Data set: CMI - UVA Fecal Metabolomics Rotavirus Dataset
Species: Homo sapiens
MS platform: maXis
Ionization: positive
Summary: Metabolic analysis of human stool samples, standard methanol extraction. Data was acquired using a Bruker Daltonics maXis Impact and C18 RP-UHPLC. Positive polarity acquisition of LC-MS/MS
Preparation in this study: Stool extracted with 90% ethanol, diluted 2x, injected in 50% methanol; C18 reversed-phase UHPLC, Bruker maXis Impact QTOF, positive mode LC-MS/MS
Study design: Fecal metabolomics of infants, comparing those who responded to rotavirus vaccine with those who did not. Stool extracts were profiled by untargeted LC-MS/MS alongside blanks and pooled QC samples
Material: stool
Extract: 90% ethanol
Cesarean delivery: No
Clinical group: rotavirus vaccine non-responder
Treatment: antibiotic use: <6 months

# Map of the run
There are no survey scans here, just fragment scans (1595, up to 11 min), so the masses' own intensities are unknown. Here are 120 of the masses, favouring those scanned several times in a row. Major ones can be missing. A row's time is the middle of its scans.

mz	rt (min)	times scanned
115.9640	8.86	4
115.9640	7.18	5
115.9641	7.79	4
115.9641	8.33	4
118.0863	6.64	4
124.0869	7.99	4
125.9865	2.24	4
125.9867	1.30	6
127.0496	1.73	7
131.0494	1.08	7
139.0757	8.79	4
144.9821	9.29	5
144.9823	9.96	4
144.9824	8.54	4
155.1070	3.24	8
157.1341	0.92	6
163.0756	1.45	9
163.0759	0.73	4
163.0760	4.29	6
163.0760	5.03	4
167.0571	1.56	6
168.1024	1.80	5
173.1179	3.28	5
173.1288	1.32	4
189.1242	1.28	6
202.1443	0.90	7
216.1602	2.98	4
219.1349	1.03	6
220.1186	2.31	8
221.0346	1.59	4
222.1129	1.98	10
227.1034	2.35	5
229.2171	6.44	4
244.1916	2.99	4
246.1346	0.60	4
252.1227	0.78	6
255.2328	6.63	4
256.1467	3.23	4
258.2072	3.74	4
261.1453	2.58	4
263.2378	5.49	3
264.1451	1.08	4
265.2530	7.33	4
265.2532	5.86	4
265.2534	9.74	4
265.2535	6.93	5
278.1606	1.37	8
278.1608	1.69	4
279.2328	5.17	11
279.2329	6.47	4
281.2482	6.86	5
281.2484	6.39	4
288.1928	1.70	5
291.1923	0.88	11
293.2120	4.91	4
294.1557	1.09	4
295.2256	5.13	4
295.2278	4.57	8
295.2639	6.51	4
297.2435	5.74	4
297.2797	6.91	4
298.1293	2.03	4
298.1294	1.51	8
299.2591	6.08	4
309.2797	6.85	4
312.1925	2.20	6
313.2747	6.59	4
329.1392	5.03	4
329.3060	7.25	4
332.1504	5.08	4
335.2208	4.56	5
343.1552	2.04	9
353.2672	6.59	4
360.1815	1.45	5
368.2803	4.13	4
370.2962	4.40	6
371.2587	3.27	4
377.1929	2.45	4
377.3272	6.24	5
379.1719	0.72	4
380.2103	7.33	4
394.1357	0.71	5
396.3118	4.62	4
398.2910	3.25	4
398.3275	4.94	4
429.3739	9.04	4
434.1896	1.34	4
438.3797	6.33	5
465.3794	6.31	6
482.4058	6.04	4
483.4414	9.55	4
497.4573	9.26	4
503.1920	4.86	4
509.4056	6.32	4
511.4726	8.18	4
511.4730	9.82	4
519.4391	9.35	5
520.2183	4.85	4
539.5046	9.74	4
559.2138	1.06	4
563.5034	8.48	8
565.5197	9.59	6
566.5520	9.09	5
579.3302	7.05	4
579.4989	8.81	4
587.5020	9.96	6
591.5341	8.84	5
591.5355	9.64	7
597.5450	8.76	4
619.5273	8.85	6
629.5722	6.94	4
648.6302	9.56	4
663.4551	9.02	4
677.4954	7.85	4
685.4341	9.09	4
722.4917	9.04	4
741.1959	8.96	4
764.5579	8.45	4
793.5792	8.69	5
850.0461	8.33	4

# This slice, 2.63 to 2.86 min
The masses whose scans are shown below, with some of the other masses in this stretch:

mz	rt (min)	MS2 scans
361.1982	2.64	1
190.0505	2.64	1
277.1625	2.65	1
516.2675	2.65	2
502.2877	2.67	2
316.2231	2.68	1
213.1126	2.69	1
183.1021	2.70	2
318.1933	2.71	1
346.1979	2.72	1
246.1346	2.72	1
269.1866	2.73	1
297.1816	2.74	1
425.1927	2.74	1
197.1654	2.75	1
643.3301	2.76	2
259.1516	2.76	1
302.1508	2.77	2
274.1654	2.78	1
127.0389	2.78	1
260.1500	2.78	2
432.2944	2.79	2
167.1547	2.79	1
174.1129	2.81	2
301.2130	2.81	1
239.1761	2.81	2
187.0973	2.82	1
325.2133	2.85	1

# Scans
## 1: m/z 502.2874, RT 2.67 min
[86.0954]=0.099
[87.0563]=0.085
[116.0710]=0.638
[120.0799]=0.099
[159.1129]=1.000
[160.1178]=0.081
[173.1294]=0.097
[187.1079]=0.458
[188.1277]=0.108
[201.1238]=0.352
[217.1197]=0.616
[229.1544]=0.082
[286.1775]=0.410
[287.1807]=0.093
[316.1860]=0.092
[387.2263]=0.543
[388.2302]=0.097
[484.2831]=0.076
C22H40N5O8+; most likely C22H39N5O8 as [M+H]+. No structure assigned. Class: Carboxylic acids and derivatives.
Possible structures for C22H39N5O8 [M+H]+ (probability): CC(C)C(NC(=O)C(N)CO)C(=O)NC(C(=O)NC(C(=O)N1CCCC1C(=O)O)C(C)O)C(C)C: 0.34 | other: 0.66
Peaks: m/z 87.0563 C3H7N2O+ | m/z 116.0710 C5H10NO2+ | m/z 159.1129 C7H15N2O2+ | m/z 173.1294 C8H17N2O2+ | m/z 187.1079 C8H15N2O3+ | m/z 188.1277 C9H18NO3+ | m/z 201.1238 C9H17N2O3+ | m/z 229.1544 C11H21N2O3+ | m/z 316.1860 C14H26N3O5+ (loss of C8H14N2O3)

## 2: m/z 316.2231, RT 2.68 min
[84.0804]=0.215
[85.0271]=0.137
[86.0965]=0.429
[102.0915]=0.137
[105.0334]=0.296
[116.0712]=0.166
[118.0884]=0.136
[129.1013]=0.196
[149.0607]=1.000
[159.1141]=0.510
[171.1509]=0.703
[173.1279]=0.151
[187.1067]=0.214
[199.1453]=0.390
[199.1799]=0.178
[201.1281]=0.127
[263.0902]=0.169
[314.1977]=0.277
Tentative composition C15H30N3O4+. The call may need more than this one scan.
Peaks: m/z 84.0804 C5H10N+ | m/z 86.0965 C5H12N+ | m/z 102.0915 C5H12NO+ | m/z 105.0334 C7H5O+ | m/z 116.0712 C5H10NO2+ | m/z 149.0607 C9H9O2+ | m/z 173.1279 C8H17N2O2+ (loss of C7H13NO2) | m/z 199.1799 C11H23N2O+ (loss of C4H7NO3) | m/z 201.1281 C14H17O+

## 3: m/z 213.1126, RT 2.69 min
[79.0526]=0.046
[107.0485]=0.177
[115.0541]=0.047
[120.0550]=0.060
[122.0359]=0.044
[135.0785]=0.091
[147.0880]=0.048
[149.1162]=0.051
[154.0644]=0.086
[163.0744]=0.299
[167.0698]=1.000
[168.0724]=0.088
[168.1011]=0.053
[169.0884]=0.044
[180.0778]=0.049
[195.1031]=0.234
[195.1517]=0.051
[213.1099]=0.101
The ion is C11H17O4+. A better scan would help confirm this.
Possible structures for C11H16O4 [M+H]+ (probability): 4-(3-hydroxypropyl)-2,6-dimethoxyphenol, COc1cc(CCCO)cc(OC)c1O: 0.28 | CCC(O)c1cc(OC)c(O)c(OC)c1: 0.04 | 2-(2-hydroxypropyl)-4,5-dimethoxyphenol, COc1cc(O)c(CC(C)O)cc1OC: 0.04 | other: 0.64
Peaks: m/z 107.0485 C7H7O+ (loss of C4H10O3) | m/z 115.0541 C9H7+ | m/z 167.0698 C9H11O3+ (loss of C2H6O) | m/z 213.1099 C11H17O4+ (precursor)

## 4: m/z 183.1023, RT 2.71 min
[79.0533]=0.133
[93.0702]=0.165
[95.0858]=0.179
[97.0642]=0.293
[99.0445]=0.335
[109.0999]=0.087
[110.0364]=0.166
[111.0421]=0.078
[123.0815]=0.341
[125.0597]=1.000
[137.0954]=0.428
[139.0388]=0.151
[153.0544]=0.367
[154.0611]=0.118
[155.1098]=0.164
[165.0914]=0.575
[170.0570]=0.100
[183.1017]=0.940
C10H15O3+; most likely C10H14O3 as [M+H]+. No structure assigned.
Peaks: m/z 93.0702 C7H9+ (loss of C3H6O3) | m/z 95.0858 C7H11+ (loss of C3H4O3) | m/z 97.0642 C6H9O+ (loss of C4H6O2) | m/z 99.0445 C5H7O2+ (loss of C5H8O) | m/z 110.0364 C6H6O2+• | m/z 123.0815 C8H11O+ (loss of C2H4O2) | m/z 125.0597 C7H9O2+ (loss of C3H6O) | m/z 137.0954 C9H13O+ (loss of CH2O2) | m/z 139.0388 C7H7O3+ (loss of C3H8) | m/z 153.0544 C8H9O3+ (loss of C2H6) | m/z 165.0914 C10H13O2+ (loss of H2O) | m/z 183.1017 C10H15O3+ (precursor)

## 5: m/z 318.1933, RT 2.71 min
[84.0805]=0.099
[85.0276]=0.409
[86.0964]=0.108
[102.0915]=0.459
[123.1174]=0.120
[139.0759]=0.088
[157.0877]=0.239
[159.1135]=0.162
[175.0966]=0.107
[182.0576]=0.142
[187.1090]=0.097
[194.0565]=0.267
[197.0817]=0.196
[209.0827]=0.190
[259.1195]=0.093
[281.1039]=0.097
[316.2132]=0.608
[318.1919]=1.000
C15H28NO6+; most likely C15H27NO6 as [M+H]+. No structure assigned.

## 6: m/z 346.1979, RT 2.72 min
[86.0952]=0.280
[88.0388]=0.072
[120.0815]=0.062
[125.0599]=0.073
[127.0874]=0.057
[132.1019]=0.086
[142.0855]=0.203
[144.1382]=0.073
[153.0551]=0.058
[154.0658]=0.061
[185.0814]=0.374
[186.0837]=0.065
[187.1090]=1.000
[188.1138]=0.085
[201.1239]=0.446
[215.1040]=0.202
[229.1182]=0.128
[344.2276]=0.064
C15H28N3O6+; most likely C15H27N3O6 as [M+H]+. No structure assigned.

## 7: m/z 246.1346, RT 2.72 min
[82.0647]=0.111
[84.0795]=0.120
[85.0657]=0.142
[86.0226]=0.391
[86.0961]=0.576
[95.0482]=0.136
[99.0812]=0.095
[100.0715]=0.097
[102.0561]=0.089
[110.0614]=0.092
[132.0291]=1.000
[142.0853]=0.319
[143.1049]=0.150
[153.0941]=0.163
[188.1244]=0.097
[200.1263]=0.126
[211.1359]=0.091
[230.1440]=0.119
C11H20NO5+; most likely C11H19NO5 as [M+H]+. No structure assigned. Class: Carboxylic acids and derivatives.
Possible structures for C11H19NO5 [M+H]+ (probability): 2-(4-carboxybutanoylamino)-4-methylpentanoic acid, CC(C)CC(NC(=O)CCCC(=O)O)C(=O)O: 0.08 | CCC(O)CCC=CC(NCC(=O)O)C(=O)O (in silico): 0.04 | other: 0.88
Peaks: m/z 82.0647 C5H8N+ (loss of C6H12O5) | m/z 85.0657 C5H9O+ (loss of C6H11NO4) | m/z 86.0961 C5H12N+ (loss of C6H8O5) | m/z 99.0812 C6H11O+ (loss of C5H9NO4) | m/z 132.0291 C4H6NO4+ (loss of C7H14O)

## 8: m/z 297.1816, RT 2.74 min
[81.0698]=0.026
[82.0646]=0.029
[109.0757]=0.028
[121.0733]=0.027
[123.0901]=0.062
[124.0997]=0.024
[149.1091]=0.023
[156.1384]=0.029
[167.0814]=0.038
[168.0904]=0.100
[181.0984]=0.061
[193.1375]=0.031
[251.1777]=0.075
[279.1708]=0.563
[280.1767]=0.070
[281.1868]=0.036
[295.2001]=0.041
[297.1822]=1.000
The ion is C15H25N2O4+.
Peaks: m/z 81.0698 C6H9+ | m/z 82.0646 C5H8N+ | m/z 109.0757 C6H9N2+ (loss of C9H16O4) | m/z 156.1384 C9H18NO+ (loss of C6H7NO3) | m/z 167.0814 C8H11N2O2+ (loss of C7H14O2) | m/z 168.0904 C8H12N2O2+• | m/z 279.1708 C15H23N2O3+ (loss of H2O) | m/z 297.1822 C15H25N2O4+ (precursor)

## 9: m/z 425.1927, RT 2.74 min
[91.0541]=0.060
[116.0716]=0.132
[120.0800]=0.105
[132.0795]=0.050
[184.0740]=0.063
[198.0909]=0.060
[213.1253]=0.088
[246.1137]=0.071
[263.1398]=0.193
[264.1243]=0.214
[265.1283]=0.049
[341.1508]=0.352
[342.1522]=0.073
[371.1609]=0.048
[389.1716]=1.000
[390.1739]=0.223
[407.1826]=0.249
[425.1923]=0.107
C20H29N2O8+; most likely C20H28N2O8 as [M+H]+. No structure assigned. Class: Carboxylic acids and derivatives.
Possible structures for C20H28N2O8 [M+H]+ (probability): O=C(CNC(Cc1ccccc1)C(=O)N1CCCC1C(=O)O)C(O)C(O)C(O)CO (in silico): 0.19 | O=C(O)C1CCCN1C(=O)C(Cc1ccccc1)NCC1(O)OC(CO)C(O)C1O (in silico): 0.04 | other: 0.77
Peaks: m/z 91.0541 C7H7+ | m/z 116.0716 C5H10NO2+ | m/z 120.0800 C8H10N+ | m/z 198.0909 C13H12NO+ | m/z 246.1137 C14H16NO3+ (loss of C6H13NO5) | m/z 263.1398 C14H19N2O3+ (loss of C6H10O5) | m/z 264.1243 C14H18NO4+ (loss of C6H11NO4) | m/z 341.1508 C19H21N2O4+ | m/z 371.1609 C20H23N2O5+ (loss of 3 H2O) | m/z 389.1716 C20H25N2O6+ (loss of 2 H2O) | m/z 407.1826 C20H27N2O7+ (loss of H2O) | m/z 425.1923 C20H29N2O8+ (precursor)

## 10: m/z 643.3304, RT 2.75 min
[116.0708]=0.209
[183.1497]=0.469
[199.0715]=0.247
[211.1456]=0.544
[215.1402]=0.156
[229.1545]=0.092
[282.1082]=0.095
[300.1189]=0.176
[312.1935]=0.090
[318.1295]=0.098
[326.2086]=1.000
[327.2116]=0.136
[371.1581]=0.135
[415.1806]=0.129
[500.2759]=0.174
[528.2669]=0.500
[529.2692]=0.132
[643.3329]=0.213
Fragments with one fitting formula: 116.0708 C5H10NO2+. No formula scored well. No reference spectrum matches.

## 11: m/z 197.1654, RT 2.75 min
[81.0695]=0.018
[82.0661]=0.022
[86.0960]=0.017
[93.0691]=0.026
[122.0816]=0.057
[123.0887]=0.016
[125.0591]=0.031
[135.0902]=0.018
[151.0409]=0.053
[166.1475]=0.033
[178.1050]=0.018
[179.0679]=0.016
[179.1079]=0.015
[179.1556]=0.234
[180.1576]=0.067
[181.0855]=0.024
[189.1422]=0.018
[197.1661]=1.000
Tentative composition C11H21N2O+.

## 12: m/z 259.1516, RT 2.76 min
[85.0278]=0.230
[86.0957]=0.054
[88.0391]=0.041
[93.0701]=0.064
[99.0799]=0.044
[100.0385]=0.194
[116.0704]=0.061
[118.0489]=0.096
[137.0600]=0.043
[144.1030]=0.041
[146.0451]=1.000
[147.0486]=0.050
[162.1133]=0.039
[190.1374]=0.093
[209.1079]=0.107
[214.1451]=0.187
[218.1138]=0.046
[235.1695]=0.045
Fragments with one fitting formula: 93.0701 C7H9+. No formula scored well. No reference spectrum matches.

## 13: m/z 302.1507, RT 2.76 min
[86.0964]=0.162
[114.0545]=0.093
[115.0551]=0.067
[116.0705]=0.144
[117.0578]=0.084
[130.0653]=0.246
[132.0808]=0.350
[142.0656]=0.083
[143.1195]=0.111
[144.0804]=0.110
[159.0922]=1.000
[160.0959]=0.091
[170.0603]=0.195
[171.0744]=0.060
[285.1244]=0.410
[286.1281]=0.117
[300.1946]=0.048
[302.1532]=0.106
C16H19N3O3, [M+H]+: trp-pro or an isomer (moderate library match). NC(Cc1c[nH]c2ccccc12)C(=O)N1CCCC1C(=O)O. (Organic acids and derivatives / Carboxylic acids and derivatives).
Peaks: m/z 132.0808 C9H10N+ (loss of C7H10N2O3) | m/z 144.0804 C10H10N+ (loss of C6H10N2O3) | m/z 159.0922 C10H11N2+ (loss of C6H9NO3) | m/z 170.0603 C11H8NO+ (loss of C5H12N2O2) | m/z 285.1244 C16H17N2O3+ (loss of NH3) | m/z 302.1532 C16H20N3O3+ (precursor)

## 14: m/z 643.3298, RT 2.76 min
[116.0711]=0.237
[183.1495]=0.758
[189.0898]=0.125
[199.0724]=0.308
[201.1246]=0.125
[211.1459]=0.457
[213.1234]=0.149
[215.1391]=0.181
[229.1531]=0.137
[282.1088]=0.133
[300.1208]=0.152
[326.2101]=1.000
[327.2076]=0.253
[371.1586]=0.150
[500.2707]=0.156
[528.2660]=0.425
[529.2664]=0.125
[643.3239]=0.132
Fragments with one fitting formula: 116.0711 C5H10NO2+. No formula scored well. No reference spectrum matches.

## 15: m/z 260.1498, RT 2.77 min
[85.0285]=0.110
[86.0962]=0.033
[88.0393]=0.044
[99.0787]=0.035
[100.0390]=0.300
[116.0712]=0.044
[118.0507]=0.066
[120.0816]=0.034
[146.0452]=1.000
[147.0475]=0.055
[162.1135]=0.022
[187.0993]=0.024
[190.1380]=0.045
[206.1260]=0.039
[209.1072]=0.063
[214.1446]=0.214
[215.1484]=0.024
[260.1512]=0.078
C12H22NO5+; most likely C12H21NO5 as [M+H]+. No structure assigned. Class: Carboxylic acids and derivatives.
Possible structures for C12H21NO5 [M+H]+ (probability): CCCCCC(=O)CC(NC(C)C(=O)O)C(=O)O (in silico): 0.20 | other: 0.80
Peaks: m/z 85.0285 C4H5O2+ (loss of C8H17NO3) | m/z 88.0393 C3H6NO2+ (loss of C9H16O3) | m/z 100.0390 C4H6NO2+ (loss of C8H16O3) | m/z 116.0712 C5H10NO2+ (loss of C7H12O3) | m/z 118.0507 C4H8NO3+ (loss of C8H14O2) | m/z 146.0452 C5H8NO4+ (loss of C7H14O) | m/z 214.1446 C11H20NO3+ (loss of CH2O2) | m/z 260.1512 C12H22NO5+ (precursor)

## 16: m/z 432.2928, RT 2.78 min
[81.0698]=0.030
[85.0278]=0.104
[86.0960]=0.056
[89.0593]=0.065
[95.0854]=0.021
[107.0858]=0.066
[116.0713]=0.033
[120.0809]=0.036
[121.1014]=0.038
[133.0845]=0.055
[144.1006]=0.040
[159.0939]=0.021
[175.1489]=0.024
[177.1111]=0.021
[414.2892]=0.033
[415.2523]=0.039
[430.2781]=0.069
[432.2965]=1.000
Fragments with one fitting formula: 121.1014 C9H13+, 120.0809 C8H10N+, 116.0713 C5H10NO2+, 107.0858 C8H11+, 95.0854 C7H11+, 89.0593 C4H9O2+, 86.0960 C5H12N+, 85.0278 C4H5O2+, 81.0698 C6H9+. Possible markers: 120.0809 (phenylalanine immonium), 89.0593 (polyethylene glycol unit), 86.0960 (leucine or isoleucine immonium). No formula scored well. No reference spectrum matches.

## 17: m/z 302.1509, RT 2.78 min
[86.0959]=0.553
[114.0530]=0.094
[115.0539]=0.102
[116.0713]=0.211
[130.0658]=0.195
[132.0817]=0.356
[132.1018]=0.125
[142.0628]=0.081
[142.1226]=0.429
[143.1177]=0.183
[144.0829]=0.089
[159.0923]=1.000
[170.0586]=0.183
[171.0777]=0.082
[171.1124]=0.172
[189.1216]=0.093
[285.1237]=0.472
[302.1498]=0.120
Likely trp-pro, NC(Cc1c[nH]c2ccccc12)C(=O)N1CCCC1C(=O)O or a close isomer (C16H19N3O3, [M+H]+). Class: Carboxylic acids and derivatives.
Peaks: m/z 86.0959 C5H12N+ | m/z 115.0539 C9H7+ (loss of C7H13N3O3) | m/z 116.0713 C5H10NO2+ (loss of C11H10N2O) | m/z 130.0658 C9H8N+ (loss of C7H12N2O3) | m/z 132.0817 C9H10N+ (loss of C7H10N2O3) | m/z 132.1018 C6H14NO2+ (loss of C10H6N2O) | m/z 142.1226 C8H16NO+ (loss of C8H4N2O2) | m/z 143.1177 C7H15N2O+ (loss of C9H5NO2) | m/z 159.0923 C10H11N2+ (loss of C6H9NO3) | m/z 171.1124 C8H15N2O2+ (loss of C8H5NO) | m/z 285.1237 C16H17N2O3+ (loss of NH3) | m/z 302.1498 C16H20N3O3+ (precursor)

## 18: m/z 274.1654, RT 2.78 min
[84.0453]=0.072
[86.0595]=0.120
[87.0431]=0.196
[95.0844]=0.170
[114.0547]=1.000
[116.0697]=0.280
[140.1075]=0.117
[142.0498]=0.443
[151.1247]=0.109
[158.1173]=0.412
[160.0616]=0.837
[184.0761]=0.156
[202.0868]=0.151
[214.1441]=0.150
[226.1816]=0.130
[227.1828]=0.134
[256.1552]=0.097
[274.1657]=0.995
Tentative composition C13H24NO5+.
Peaks: m/z 84.0453 C4H6NO+ (loss of C9H18O4) | m/z 86.0595 C4H8NO+ (loss of C9H16O4) | m/z 114.0547 C5H8NO2+ (loss of C8H16O3) | m/z 116.0697 C5H10NO2+ (loss of C8H14O3) | m/z 140.1075 C8H14NO+ (loss of C5H10O4) | m/z 142.0498 C6H8NO3+ (loss of C7H16O2) | m/z 158.1173 C8H16NO2+ (loss of C5H8O3) | m/z 160.0616 C6H10NO4+ (loss of C7H14O) | m/z 214.1441 C11H20NO3+ (loss of C2H4O2) | m/z 256.1552 C13H22NO4+ (loss of H2O) | m/z 274.1657 C13H24NO5+ (precursor)

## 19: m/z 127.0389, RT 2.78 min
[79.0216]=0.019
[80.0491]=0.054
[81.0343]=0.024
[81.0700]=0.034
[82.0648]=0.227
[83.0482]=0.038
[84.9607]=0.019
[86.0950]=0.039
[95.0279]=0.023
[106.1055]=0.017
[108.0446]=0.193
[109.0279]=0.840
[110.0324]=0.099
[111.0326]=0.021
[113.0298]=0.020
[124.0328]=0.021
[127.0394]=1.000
The ion is C6H7O3+. A better scan would help confirm this.
Peaks: m/z 109.0279 C6H5O2+ (loss of H2O) | m/z 127.0394 C6H7O3+ (precursor)

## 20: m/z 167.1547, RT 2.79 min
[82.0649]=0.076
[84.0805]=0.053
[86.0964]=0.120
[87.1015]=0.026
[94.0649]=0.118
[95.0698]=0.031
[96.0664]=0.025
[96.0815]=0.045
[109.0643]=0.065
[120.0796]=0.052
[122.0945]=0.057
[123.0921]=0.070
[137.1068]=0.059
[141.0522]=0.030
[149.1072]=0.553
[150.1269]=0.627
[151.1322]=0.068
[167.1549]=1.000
The ion is C10H19N2+.
Peaks: m/z 82.0649 C5H8N+ (loss of C5H11N) | m/z 84.0805 C5H10N+ (loss of C5H9N) | m/z 86.0964 C5H12N+ (loss of C5H7N) | m/z 94.0649 C6H8N+ (loss of C4H11N) | m/z 96.0815 C6H10N+ (loss of C4H9N) | m/z 123.0921 C7H11N2+ (loss of C3H8) | m/z 137.1068 C8H13N2+ (loss of C2H6) | m/z 150.1269 C10H16N+ (loss of NH3) | m/z 167.1549 C10H19N2+ (precursor)

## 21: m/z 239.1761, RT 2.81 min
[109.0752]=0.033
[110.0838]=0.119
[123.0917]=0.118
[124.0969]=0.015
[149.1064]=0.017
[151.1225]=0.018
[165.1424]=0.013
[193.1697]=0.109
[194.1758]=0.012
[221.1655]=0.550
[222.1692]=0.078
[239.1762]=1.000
C13H23N2O2+; most likely C13H22N2O2 as [M+H]+. No structure assigned.
Peaks: m/z 109.0752 C6H9N2+ (loss of C7H14O2) | m/z 123.0917 C7H11N2+ (loss of C6H12O2) | m/z 193.1697 C12H21N2+ (loss of CH2O2) | m/z 221.1655 C13H21N2O+ (loss of H2O) | m/z 239.1762 C13H23N2O2+ (precursor)

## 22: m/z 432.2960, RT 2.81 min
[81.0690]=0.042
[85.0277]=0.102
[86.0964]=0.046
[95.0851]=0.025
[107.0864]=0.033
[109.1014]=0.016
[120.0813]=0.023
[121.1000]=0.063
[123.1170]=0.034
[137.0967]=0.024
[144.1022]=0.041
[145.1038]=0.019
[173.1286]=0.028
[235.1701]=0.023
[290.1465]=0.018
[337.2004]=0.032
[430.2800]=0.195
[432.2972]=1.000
Fragments with one fitting formula: 173.1286 C8H17N2O2+, 144.1022 C7H14NO2+, 137.0967 C9H13O+, 123.1170 C9H15+, 120.0813 C8H10N+, 109.1014 C8H13+, 95.0851 C7H11+, 86.0964 C5H12N+. Possible markers: 86.0964 (leucine or isoleucine immonium). No formula scored well. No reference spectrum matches.

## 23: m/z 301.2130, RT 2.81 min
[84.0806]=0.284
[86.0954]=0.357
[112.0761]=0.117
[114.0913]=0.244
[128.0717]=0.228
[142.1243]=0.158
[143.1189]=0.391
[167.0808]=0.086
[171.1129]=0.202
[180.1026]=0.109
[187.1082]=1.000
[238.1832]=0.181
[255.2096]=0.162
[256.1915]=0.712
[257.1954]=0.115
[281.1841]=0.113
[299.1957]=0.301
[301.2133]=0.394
The ion is C15H29N2O4+. Class: Carboxylic acids and derivatives.
Peaks: m/z 84.0806 C5H10N+ | m/z 112.0761 C6H10NO+ (loss of C9H19NO3) | m/z 114.0913 C6H12NO+ (loss of C9H17NO3) | m/z 128.0717 C6H10NO2+ (loss of C9H19NO2) | m/z 143.1189 C7H15N2O+ (loss of C8H14O3) | m/z 171.1129 C8H15N2O2+ (loss of C7H14O2) | m/z 187.1082 C8H15N2O3+ (loss of C7H14O) | m/z 256.1915 C14H26NO3+ (loss of CH3NO) | m/z 301.2133 C15H29N2O4+ (precursor)

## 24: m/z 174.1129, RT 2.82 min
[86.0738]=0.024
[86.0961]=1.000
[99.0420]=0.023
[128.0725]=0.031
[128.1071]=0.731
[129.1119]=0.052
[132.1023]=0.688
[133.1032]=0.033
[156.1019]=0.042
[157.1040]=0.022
N-acetyl-l-leucine, C8H15NO3, [M+H]+, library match (level 2). SMILES OC(=O)C(CC(C)C)NC(C)=O Could also be N-Acetyl-D-allo-isoleucine (CCC(C)C(NC(C)=O)C(=O)O). Belongs to Organic acids and derivatives > Carboxylic acids and derivatives.
Peaks: m/z 86.0961 C5H12N+ (loss of C3H4O3) | m/z 128.1071 C7H14NO+ (loss of CH2O2) | m/z 132.1023 C6H14NO2+ (loss of C2H2O) | m/z 156.1019 C8H14NO2+ (loss of H2O)

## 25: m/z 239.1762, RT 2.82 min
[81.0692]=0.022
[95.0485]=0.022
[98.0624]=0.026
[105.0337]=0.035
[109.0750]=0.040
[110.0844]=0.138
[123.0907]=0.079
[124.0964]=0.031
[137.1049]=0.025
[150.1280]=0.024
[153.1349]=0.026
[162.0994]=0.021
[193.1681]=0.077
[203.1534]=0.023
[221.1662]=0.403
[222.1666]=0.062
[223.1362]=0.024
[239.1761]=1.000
The ion is C13H23N2O2+. A better scan would help confirm this.

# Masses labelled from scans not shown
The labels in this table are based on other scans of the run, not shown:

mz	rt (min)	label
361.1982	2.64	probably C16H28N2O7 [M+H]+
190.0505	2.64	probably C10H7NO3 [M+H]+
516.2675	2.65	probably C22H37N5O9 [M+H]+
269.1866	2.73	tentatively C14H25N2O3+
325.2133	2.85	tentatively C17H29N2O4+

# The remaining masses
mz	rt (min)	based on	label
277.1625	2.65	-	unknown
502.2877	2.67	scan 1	probably C22H39N5O8 [M+H]+
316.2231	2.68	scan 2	tentatively C15H30N3O4+
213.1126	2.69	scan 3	probably C11H17O4+
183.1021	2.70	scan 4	probably C10H14O3 [M+H]+
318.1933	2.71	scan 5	probably C15H27NO6 [M+H]+
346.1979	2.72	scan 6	probably C15H27N3O6 [M+H]+
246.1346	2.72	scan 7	probably C11H19NO5 [M+H]+
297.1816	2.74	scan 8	C15H25N2O4+
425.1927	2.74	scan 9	probably C20H28N2O8 [M+H]+
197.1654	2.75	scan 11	tentatively C11H21N2O+
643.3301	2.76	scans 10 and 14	unknown
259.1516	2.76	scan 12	unknown
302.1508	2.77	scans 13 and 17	likely trp-pro or an isomer, C16H19N3O3 [M+H]+
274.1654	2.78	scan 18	tentatively C13H24NO5+
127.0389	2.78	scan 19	probably C6H7O3+
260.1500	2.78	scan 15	probably C12H21NO5 [M+H]+
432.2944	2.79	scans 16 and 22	unknown
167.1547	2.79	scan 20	C10H19N2+
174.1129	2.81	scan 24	putatively N-acetyl-l-leucine or an isomer, C8H15NO3 [M+H]+
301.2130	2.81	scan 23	C15H29N2O4+
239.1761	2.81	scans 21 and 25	probably C13H22N2O2 [M+H]+
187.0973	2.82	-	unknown